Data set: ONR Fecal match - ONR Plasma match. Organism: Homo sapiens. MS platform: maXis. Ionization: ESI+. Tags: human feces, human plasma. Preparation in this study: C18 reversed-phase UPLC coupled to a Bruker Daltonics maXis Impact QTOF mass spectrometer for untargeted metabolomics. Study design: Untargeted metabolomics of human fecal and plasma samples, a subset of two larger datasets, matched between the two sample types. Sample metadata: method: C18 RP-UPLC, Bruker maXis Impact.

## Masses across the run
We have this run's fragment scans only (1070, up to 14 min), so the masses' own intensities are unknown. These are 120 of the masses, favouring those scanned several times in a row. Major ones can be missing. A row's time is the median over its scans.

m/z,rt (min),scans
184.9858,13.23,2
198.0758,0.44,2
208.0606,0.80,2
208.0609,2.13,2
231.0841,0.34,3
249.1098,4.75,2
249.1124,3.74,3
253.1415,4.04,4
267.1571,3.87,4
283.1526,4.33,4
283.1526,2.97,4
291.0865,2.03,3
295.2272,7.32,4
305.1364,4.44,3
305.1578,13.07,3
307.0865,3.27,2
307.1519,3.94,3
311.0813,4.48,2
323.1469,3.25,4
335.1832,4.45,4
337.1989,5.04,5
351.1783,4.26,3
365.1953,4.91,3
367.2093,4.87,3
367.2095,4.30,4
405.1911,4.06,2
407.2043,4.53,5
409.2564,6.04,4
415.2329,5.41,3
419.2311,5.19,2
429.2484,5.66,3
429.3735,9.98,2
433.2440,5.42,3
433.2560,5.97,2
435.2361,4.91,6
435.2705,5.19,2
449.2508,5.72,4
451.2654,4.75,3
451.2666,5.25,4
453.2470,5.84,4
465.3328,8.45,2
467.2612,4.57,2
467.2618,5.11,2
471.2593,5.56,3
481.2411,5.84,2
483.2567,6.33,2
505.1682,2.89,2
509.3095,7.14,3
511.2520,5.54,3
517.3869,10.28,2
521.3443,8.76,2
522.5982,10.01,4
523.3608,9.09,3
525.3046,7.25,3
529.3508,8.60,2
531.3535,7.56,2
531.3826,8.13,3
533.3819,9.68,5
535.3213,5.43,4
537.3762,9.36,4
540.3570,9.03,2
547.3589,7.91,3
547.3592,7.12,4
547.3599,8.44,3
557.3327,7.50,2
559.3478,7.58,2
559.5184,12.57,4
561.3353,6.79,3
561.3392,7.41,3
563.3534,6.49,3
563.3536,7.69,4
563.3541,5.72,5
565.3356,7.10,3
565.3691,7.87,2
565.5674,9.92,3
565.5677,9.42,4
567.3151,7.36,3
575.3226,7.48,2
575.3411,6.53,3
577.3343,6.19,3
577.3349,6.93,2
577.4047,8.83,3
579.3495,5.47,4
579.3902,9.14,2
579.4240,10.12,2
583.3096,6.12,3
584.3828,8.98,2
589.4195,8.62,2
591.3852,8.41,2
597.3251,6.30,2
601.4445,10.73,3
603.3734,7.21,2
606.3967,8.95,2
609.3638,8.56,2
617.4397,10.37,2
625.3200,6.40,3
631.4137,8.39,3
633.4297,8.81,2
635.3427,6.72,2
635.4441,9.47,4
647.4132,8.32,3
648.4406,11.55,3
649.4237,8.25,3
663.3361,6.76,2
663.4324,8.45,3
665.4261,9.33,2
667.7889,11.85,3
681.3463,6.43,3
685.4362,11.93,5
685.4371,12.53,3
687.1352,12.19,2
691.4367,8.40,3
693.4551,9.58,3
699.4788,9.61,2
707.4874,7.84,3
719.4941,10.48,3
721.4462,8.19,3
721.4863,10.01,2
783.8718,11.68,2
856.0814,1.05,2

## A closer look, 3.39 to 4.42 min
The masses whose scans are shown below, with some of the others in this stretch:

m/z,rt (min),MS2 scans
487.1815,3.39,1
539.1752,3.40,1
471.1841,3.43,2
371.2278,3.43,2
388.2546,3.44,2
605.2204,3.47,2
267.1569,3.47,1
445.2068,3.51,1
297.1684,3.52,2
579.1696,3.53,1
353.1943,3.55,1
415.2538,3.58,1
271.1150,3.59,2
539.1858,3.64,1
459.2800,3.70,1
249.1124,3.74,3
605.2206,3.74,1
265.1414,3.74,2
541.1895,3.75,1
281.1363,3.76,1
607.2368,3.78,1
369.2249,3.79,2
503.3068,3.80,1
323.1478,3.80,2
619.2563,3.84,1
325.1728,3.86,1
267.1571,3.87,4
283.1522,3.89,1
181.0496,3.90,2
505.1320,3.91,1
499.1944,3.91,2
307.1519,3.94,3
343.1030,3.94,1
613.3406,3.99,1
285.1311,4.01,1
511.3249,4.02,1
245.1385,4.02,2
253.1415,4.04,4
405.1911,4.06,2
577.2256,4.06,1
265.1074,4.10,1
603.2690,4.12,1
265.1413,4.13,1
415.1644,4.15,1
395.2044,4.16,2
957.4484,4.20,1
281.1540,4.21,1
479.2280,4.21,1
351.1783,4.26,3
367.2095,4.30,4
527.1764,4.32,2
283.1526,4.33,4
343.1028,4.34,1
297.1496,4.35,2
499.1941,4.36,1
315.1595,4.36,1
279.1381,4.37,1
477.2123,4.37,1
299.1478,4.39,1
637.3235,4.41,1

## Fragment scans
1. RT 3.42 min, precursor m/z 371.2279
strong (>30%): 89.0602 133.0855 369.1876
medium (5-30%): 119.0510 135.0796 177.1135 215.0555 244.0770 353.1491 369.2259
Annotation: Ion formula probably C16H35O9+.
Fragment ions: 133.0855 C6H13O3+; 89.0602 C4H9O2+

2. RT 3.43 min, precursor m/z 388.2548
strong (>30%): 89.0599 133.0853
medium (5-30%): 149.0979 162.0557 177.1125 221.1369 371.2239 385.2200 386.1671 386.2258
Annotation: [M+NH4]+ of C16H34O9, probably Octaethylene glycol, OCCOCCOCCOCCOCCOCCOCCOCCO. Class: Organooxygen compounds.
Fragment ions: 177.1125 C8H17O4+ from *CCOCCOCCOCCO; 162.0557 C9H8NO2+; 133.0853 C6H13O3+ from *CCOCCOCCO; 89.0599 C4H9O2+ from *CCOCCO
Possible structures for C16H34O9 [M+NH4]+ (probability): Octaethylene glycol, OCCOCCOCCOCCOCCOCCOCCOCCO 88%; other 12%

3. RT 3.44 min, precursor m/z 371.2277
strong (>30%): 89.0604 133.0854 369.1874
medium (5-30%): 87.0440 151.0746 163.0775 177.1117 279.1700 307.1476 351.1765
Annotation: Elutes with scan 2, and the two masses fit one molecule, C16H34O9, as [M+NH4]+ there and [M+H]+ here. The ion is then C16H35O9+.

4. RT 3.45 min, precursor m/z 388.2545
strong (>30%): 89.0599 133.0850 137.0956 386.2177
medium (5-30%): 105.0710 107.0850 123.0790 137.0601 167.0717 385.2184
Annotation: The ion is C16H38NO9+. A better scan would help confirm this.

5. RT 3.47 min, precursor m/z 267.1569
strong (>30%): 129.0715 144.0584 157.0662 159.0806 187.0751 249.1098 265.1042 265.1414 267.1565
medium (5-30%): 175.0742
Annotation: Ion formula probably C13H24NaO4+. A better scan would help confirm this.

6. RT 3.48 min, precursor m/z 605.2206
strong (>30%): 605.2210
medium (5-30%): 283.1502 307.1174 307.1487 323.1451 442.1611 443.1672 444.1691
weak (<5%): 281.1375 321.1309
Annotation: C28H38NaO13+; most likely C28H38O13 as [M+Na]+. No structure assigned.
Fragment ions: 605.2210 C28H38NaO13+ precursor; 443.1672 C22H28NaO8+; 442.1611 C22H27NaO8+•; 321.1309 C15H22NaO6+; 307.1487 C24H19+; 307.1174 C16H19O6+
Possible structures for C28H38O13 [M+Na]+ (probability): COc1cc(C2c3cc(OC)c(OC4OC(CO)C(O)C(O)C4O)c(OC)c3CC(CO)C2CO)cc(OC)c1O 15%; Lyoniresinol 9'-glucoside, COc1cc(C2c3c(cc(OC)c(O)c3OC)CC(CO)C2COC2OC(CO)C(O)C(O)C2O)cc(OC)c1O 15%; 5,5'-Dimethoxylariciresinol 4-O-glucoside, COc1cc(CC2COC(c3cc(OC)c(OC4OC(CO)C(O)C(O)C4O)c(OC)c3)C2CO)cc(OC)c1O 6%; Lyoniresinol 9-glucoside, COc1cc(C2c3c(cc(OC)c(O)c3OC)CC(COC3OC(CO)C(O)C(O)C3O)C2CO)cc(OC)c1O 4%; other 60%

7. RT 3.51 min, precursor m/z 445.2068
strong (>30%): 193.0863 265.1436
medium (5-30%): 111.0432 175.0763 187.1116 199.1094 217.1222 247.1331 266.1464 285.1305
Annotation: [M+H]+ of C21H32O10; a weak lead is dihydrophaseic acid 4-O-glucoside, CC(C=CC1(O)C2(C)COC1(C)CC(OC1OC(CO)C(O)C(O)C1O)C2)=CC(=O)O or something close to it. Class: Prenol lipids.
Fragment ions: 265.1436 C15H21O4+; 247.1331 C15H19O3+; 217.1222 C14H17O2+; 193.0863 C11H13O3+; 187.1116 C13H15O+; 175.0763 C11H11O2+

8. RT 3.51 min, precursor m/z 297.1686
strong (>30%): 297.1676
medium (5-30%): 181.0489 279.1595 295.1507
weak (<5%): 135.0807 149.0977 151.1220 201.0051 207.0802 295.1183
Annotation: Neutral losses: H2O to 279.1595. Low-mass fragments fit 135.0807 C9H11O+.

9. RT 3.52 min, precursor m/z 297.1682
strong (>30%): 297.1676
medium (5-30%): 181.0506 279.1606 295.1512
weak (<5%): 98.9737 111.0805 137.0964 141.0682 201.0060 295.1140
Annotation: Low-mass fragments fit 137.0964 C9H13O+, 111.0805 C7H11O+.

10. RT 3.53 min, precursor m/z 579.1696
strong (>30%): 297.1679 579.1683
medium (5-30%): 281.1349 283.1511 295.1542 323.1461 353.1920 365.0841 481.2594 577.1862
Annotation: C25H32NaO14+; most likely C25H32O14 as [M+Na]+. No structure assigned. A better scan would help confirm this.
Fragment ions: 579.1683 C25H32NaO14+ precursor; 365.0841 C15H18NaO9+; 323.1461 C15H24NaO6+; 297.1679 C14H26NaO5+; 295.1542 C16H23O5+; 283.1511 C13H24NaO5+
Possible structures for C25H32O14 [M+Na]+ (probability): COc1cc(C(O)C(O)CO)ccc1OC1OC(COC(=O)c2cc(OC)c(O)c(OC)c2)C(O)C(O)C1O (in silico) 14%; other 86%

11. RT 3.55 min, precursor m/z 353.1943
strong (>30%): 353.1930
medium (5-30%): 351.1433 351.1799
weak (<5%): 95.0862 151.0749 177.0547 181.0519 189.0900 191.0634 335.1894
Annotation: No annotation.

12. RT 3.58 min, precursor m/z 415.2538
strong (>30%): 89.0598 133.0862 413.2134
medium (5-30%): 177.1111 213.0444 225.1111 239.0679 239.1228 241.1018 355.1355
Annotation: [M+H]+ of C18H38O10, probably Nonaethylene glycol, OCCOCCOCCOCCOCCOCCOCCOCCOCCO.
Fragment ions: 133.0862 C6H13O3+ from *CCOCCOCCO; 89.0598 C4H9O2+ from *CCOCCO
Possible structures for C18H38O10 [M+H]+ (probability): Nonaethylene glycol, OCCOCCOCCOCCOCCOCCOCCOCCOCCO 83%; other 17%

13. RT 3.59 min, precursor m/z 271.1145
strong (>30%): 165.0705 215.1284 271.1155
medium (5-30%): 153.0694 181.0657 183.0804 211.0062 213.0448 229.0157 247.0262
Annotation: Low-mass fragments fit 165.0705 C13H9+.

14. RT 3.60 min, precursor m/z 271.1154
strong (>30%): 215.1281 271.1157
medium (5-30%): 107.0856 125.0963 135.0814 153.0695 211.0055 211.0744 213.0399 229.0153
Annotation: Low-mass fragments fit 107.0856 C8H11+.

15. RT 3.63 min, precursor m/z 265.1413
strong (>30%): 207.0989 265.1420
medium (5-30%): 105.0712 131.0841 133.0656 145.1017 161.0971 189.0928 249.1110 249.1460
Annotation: Ion formula probably C13H22NaO4+.
Fragment ions: 265.1420 C13H22NaO4+ precursor; 249.1110 C12H18NaO4+ loss of CH4; 207.0989 C10H16NaO3+ loss of C3H6O; 161.0971 C11H13O+; 145.1017 C11H13+; 133.0656 C9H9O+

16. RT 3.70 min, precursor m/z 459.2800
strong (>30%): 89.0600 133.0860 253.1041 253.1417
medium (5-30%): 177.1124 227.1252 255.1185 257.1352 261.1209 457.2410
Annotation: [M+H]+ of C20H42O11, probably decaethylene glycol, OCCOCCOCCOCCOCCOCCOCCOCCOCCOCCO. Class: Organooxygen compounds.
Fragment ions: 177.1124 C8H17O4+ from *CCOCCOCCOCCO; 133.0860 C6H13O3+ from *CCOCCOCCO; 89.0600 C4H9O2+ from *CCOCCO
Possible structures for C20H42O11 [M+H]+ (probability): decaethylene glycol, OCCOCCOCCOCCOCCOCCOCCOCCOCCOCCO 83%; other 17%

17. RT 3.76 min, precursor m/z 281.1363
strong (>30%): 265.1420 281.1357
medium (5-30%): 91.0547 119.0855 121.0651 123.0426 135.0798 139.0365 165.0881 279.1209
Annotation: Ion formula probably C13H22NaO5+. The call may need more than this one scan.
Fragment ions: 281.1357 C13H22NaO5+ precursor; 165.0881 C8H14NaO2+; 139.0365 C5H8NaO3+; 135.0798 C9H11O+; 123.0426 C5H8NaO2+; 121.0651 C8H9O+; 119.0855 C9H11+; 91.0547 C7H7+

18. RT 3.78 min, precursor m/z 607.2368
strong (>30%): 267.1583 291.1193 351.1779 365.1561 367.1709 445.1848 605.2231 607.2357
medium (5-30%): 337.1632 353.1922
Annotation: C28H40NaO13+; most likely C28H40O13 as [M+Na]+. No structure assigned.

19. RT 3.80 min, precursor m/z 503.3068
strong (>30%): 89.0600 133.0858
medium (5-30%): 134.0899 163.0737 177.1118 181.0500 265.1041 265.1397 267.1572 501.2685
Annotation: [M+H]+ of C22H46O12, probably undecaethylene glycol, OCCOCCOCCOCCOCCOCCOCCOCCOCCOCCOCCO. Class: Organooxygen compounds.
Fragment ions: 181.0500 C9H9O4+; 177.1118 C8H17O4+ from *CCOCCOCCOCCO; 133.0858 C6H13O3+ from *CCOCCOCCO; 89.0600 C4H9O2+ from *CCOCCO
Possible structures for C22H46O12 [M+H]+ (probability): undecaethylene glycol, OCCOCCOCCOCCOCCOCCOCCOCCOCCOCCOCCO 88%; other 12%

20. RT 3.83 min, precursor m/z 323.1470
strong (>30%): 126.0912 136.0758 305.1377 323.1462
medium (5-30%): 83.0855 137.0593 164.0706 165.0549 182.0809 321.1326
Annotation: Ion formula probably C15H24NaO6+. The call may need more than this one scan.

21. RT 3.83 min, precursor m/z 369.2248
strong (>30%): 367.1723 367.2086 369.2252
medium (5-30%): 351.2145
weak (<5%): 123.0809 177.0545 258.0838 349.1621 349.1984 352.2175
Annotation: C18H34NaO6+; most likely C18H34O6 as [M+Na]+. No structure assigned.

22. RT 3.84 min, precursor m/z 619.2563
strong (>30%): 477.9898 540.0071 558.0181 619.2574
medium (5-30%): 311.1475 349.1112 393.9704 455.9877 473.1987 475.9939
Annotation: Ion formula probably C26H44NaO15+. Some main peaks are unassigned, so the spectrum may be mixed.

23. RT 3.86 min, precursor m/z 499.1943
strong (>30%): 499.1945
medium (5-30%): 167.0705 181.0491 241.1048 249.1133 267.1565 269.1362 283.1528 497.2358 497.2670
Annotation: Ion formula probably C25H32NaO9+.
Fragment ions: 499.1945 C25H32NaO9+ precursor; 283.1528 C13H24NaO5+; 269.1362 C12H22NaO5+; 267.1565 C13H24NaO4+; 249.1133 C14H17O4+; 241.1048 C10H18NaO5+; 181.0491 C9H9O4+; 167.0705 C9H11O3+

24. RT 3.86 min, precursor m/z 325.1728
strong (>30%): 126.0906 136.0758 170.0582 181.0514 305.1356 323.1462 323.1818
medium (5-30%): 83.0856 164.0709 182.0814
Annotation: Low-mass fragments fit 83.0856 C6H11+.

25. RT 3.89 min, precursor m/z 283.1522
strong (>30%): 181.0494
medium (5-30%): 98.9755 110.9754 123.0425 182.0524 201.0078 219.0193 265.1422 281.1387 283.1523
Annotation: Neutral losses: H2O to 265.1422.

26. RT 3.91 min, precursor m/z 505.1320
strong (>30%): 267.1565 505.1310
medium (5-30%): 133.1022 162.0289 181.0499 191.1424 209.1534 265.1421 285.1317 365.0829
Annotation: C22H26NaO12+; most likely C22H26O12 as [M+Na]+. No structure assigned.

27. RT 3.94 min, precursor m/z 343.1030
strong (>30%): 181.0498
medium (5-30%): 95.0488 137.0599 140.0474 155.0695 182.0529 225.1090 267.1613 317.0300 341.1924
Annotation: The ion is C15H19O9+. A better scan would help confirm this.
Fragment ions: 181.0498 C9H9O4+; 155.0695 C8H11O3+; 140.0474 C7H8O3+•; 137.0599 C8H9O2+; 95.0488 C6H7O+
Possible structures for C15H20O10 [M+H-H2O]+ (probability): COc1cc(C(=O)OCC2OC(O)C(O)C(O)C2O)cc(OC)c1O 27%; Benzoic acid + 1O, 2MeO, O-Hex, COc1cc(C(=O)OC2OC(CO)C(O)C(O)C2O)cc(OC)c1O 6%; other 67%

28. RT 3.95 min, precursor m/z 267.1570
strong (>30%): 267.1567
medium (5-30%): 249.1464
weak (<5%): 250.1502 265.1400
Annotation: Ion formula probably C13H24NaO4+. A better scan would help confirm this.
Fragment ions: 267.1567 C13H24NaO4+ precursor; 249.1464 C13H22NaO3+ loss of H2O
Possible structures for C13H24O4 [M+Na]+ (probability): COC(=O)C1CCC(C)(C(C)(C)O)OC1(C)C 10%; other 90%

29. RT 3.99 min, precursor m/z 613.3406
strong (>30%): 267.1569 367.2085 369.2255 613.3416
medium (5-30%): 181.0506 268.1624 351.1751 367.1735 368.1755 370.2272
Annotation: Ion formula probably C26H54NaO14+. Another ion of the same compound would help confirm this.

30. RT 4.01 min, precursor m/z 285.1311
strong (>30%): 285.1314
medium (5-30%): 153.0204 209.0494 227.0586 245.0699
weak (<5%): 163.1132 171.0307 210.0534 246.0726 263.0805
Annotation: The ion is C12H22NaO6+. Another ion of the same compound would help confirm this.

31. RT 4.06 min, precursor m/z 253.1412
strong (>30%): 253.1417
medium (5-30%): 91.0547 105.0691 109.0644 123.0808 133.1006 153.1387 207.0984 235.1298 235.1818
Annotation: Ion formula probably C12H22NaO4+.

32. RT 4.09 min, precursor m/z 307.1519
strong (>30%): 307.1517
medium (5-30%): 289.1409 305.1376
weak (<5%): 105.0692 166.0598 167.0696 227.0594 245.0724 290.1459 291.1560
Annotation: The ion is C15H24NaO5+.

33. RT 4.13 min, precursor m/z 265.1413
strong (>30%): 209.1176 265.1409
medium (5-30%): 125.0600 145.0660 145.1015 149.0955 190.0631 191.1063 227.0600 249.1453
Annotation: C13H22NaO4+; most likely C13H22O4 as [M+Na]+. No structure assigned.
Fragment ions: 265.1409 C13H22NaO4+ precursor; 209.1176 C12H17O3+; 191.1063 C12H15O2+; 149.0955 C10H13O+; 145.1015 C11H13+; 145.0660 C10H9O+; 125.0600 C7H9O2+

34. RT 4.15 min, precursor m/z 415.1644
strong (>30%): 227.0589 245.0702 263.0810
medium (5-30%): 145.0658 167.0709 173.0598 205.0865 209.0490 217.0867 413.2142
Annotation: Reads as metal adduct ion.

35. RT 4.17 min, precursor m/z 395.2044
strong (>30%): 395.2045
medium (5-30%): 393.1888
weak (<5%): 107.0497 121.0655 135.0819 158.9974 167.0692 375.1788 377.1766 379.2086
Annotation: Ion formula probably C19H32NaO7+.

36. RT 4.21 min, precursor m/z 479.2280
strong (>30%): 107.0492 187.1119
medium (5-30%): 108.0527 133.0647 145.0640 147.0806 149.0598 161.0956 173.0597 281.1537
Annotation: [M+H]+ of C25H34O9; a weak lead is OCC1OC(OC(CCc2ccc(O)cc2)CC(O)CCc2ccc(O)cc2)C(O)C(O)C1O or something close to it.
Fragment ions: 281.1537 C19H21O2+; 187.1119 C13H15O+; 173.0597 C11H9O2+; 161.0956 C11H13O+; 149.0598 C9H9O2+; 147.0806 C10H11O+; 133.0647 C9H9O+; 107.0492 C7H7O+

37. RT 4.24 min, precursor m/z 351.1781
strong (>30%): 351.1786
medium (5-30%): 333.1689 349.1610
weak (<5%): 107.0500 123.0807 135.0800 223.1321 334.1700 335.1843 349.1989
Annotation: Ion formula probably C17H28NaO6+.

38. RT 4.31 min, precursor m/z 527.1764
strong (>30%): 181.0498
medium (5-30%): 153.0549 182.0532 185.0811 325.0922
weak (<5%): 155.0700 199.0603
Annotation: [M+H]+ of C24H30O13; a weak lead is COc1cc(C(=O)OCC2OC(Oc3cc(OC)c(OC)c(OC)c3)C(O)C(O)C2O)cc(OC)c1O or something close to it. Class: Tannins.
Fragment ions: 325.0922 C15H17O8+; 199.0603 C9H11O5+; 185.0811 C9H13O4+; 181.0498 C9H9O4+; 155.0700 C8H11O3+; 153.0549 C8H9O3+
Possible structures for C24H30O13 [M+H]+ (probability): COc1cc(C(=O)OCC2OC(Oc3cc(OC)c(OC)c(OC)c3)C(O)C(O)C2O)cc(OC)c1O 12%; COc1cc(OC)c(OC2OC(COC(=O)c3cc(OC)c(O)c(OC)c3)C(O)C(O)C2O)c(OC)c1 (in silico) 4%; other 84%

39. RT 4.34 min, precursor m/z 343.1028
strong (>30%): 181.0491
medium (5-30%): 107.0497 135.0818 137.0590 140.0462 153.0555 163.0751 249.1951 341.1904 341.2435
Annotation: C15H19O9+; most likely C15H18O9 as [M+H]+. No structure assigned.
Fragment ions: 181.0491 C9H9O4+; 163.0751 C10H11O2+; 153.0555 C8H9O3+; 140.0462 C7H8O3+•; 137.0590 C8H9O2+; 107.0497 C7H7O+

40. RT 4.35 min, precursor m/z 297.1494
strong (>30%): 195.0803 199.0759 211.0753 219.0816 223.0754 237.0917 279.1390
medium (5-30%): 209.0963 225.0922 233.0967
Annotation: C19H21O3+; most likely C19H20O3 as [M+H]+. No structure assigned.
Fragment ions: 279.1390 C19H19O2+ loss of H2O; 237.0917 C16H13O2+ loss of C3H8O; 233.0967 C17H13O+; 225.0922 C15H13O2+ loss of C4H8O; 223.0754 C15H11O2+ loss of C4H10O; 219.0816 C16H11O+; 211.0753 C14H11O2+ loss of C5H10O; 209.0963 C15H13O+ loss of C4H8O2; 199.0759 C13H11O2+ loss of C6H10O; 195.0803 C14H11O+

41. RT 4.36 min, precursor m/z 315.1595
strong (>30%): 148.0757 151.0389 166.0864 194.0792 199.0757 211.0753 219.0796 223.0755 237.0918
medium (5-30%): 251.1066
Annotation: The ion is C19H23O4+. Another ion of the same compound would help confirm this.

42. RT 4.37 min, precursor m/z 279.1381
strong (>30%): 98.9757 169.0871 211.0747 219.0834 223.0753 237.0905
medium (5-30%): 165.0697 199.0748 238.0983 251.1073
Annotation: Elutes with scan 40, and together they fit one molecule, C19H20O3, as [M+H]+ there and [M+H-H2O]+ here. The ion is then C19H19O2+.
Fragment ions: 251.1073 C17H15O2+ loss of C2H4; 238.0983 C16H14O2+•; 237.0905 C16H13O2+ loss of C3H6; 223.0753 C15H11O2+ loss of C4H8; 199.0748 C13H11O2+ loss of C6H8; 165.0697 C13H9+

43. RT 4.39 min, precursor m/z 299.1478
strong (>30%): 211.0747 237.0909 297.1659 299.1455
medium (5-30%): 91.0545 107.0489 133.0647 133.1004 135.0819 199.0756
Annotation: Low-mass fragments fit 133.0647 C9H9O+, 107.0489 C7H7O+, 91.0545 C7H7+.

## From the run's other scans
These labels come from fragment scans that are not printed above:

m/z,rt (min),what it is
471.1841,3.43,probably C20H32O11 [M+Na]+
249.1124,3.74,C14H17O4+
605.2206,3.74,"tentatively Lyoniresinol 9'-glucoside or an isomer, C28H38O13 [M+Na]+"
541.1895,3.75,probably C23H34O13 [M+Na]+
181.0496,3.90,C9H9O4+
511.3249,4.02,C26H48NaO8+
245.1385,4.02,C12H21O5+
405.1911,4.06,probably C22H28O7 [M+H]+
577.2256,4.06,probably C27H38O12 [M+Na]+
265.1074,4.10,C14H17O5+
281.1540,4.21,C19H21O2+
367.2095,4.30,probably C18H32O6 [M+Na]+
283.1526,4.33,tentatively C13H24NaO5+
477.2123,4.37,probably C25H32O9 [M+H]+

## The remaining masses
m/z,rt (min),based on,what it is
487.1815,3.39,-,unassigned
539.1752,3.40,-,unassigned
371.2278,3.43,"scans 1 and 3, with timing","probably [M+H]+ of the molecule that gives 388.2546 (likely Octaethylene glycol), usually a lab contaminant"
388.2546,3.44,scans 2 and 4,"likely Octaethylene glycol, C16H34O9 [M+NH4]+, usually a lab contaminant"
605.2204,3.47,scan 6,probably C28H38O13 [M+Na]+
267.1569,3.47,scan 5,tentatively C13H24NaO4+
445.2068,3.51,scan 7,"tentatively dihydrophaseic acid 4-O-glucoside or an isomer, C21H32O10 [M+H]+"
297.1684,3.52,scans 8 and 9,unassigned
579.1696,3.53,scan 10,probably C25H32O14 [M+Na]+
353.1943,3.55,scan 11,unassigned
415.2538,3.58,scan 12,"likely Nonaethylene glycol, C18H38O10 [M+H]+, usually a lab contaminant"
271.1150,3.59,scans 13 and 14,unassigned
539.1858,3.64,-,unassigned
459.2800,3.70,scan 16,"likely decaethylene glycol, C20H42O11 [M+H]+, usually a lab contaminant"
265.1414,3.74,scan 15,tentatively C13H22NaO4+
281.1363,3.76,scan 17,tentatively C13H22NaO5+
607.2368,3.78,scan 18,probably C28H40O13 [M+Na]+
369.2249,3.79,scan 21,probably C18H34O6 [M+Na]+
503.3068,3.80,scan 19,"likely undecaethylene glycol, C22H46O12 [M+H]+, usually a lab contaminant"
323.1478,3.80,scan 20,tentatively C15H24NaO6+
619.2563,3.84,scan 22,tentatively C26H44NaO15+ (the spectrum may be mixed)
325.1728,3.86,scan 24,unassigned
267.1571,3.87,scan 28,tentatively C13H24NaO4+
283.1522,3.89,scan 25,unassigned
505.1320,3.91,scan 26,probably C22H26O12 [M+Na]+
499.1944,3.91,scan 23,tentatively C25H32NaO9+
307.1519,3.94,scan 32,probably C15H24NaO5+
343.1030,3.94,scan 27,probably C15H19O9+
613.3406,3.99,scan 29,tentatively C26H54NaO14+
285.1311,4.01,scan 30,probably C12H22NaO6+
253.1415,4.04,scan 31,tentatively C12H22NaO4+
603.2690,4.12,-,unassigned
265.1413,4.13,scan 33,probably C13H22O4 [M+Na]+
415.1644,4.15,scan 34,probably a metal adduct ion
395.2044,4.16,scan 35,tentatively C19H32NaO7+
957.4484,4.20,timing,probably [2M+H]+ of the molecule that gives 479.2280 (C25H34O9)
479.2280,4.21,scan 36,"tentatively OCC1OC(OC(CCc2ccc(O)cc2)CC(O)CCc2ccc(O)cc2)C(O)C(O)C1O or an isomer, C25H34O9 [M+H]+"
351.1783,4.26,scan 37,tentatively C17H28NaO6+
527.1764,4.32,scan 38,"tentatively COc1cc(C(=O)OCC2OC(Oc3cc(OC)c(OC)c(OC)c3)C(O)C(O)C2O)cc(OC)c1O or an isomer, C24H30O13 [M+H]+"
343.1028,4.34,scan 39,probably C15H18O9 [M+H]+
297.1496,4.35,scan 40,probably C19H20O3 [M+H]+
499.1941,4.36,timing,probably [M+Na]+ of the molecule that gives 477.2123 (C25H32O9)
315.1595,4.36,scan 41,probably C19H23O4+
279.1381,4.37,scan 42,probably C19H18O2 [M+H]+
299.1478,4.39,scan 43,unassigned
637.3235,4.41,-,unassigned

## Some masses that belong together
- At 3.44 min, 2 masses probably come from one molecule, likely Octaethylene glycol (C16H34O9), usually a lab contaminant: 388.2546 [M+NH4]+ and 371.2278 [M+H]+.
- At 4.21 min, 2 masses probably come from one molecule, tentatively OCC1OC(OC(CCc2ccc(O)cc2)CC(O)CCc2ccc(O)cc2)C(O)C(O)C1O or an isomer (C25H34O9): 479.2280 [M+H]+ and 957.4484 [2M+H]+.
- At 4.37 min, 2 masses probably come from one molecule, C25H32O9: 477.2123 [M+H]+ and 499.1941 [M+Na]+.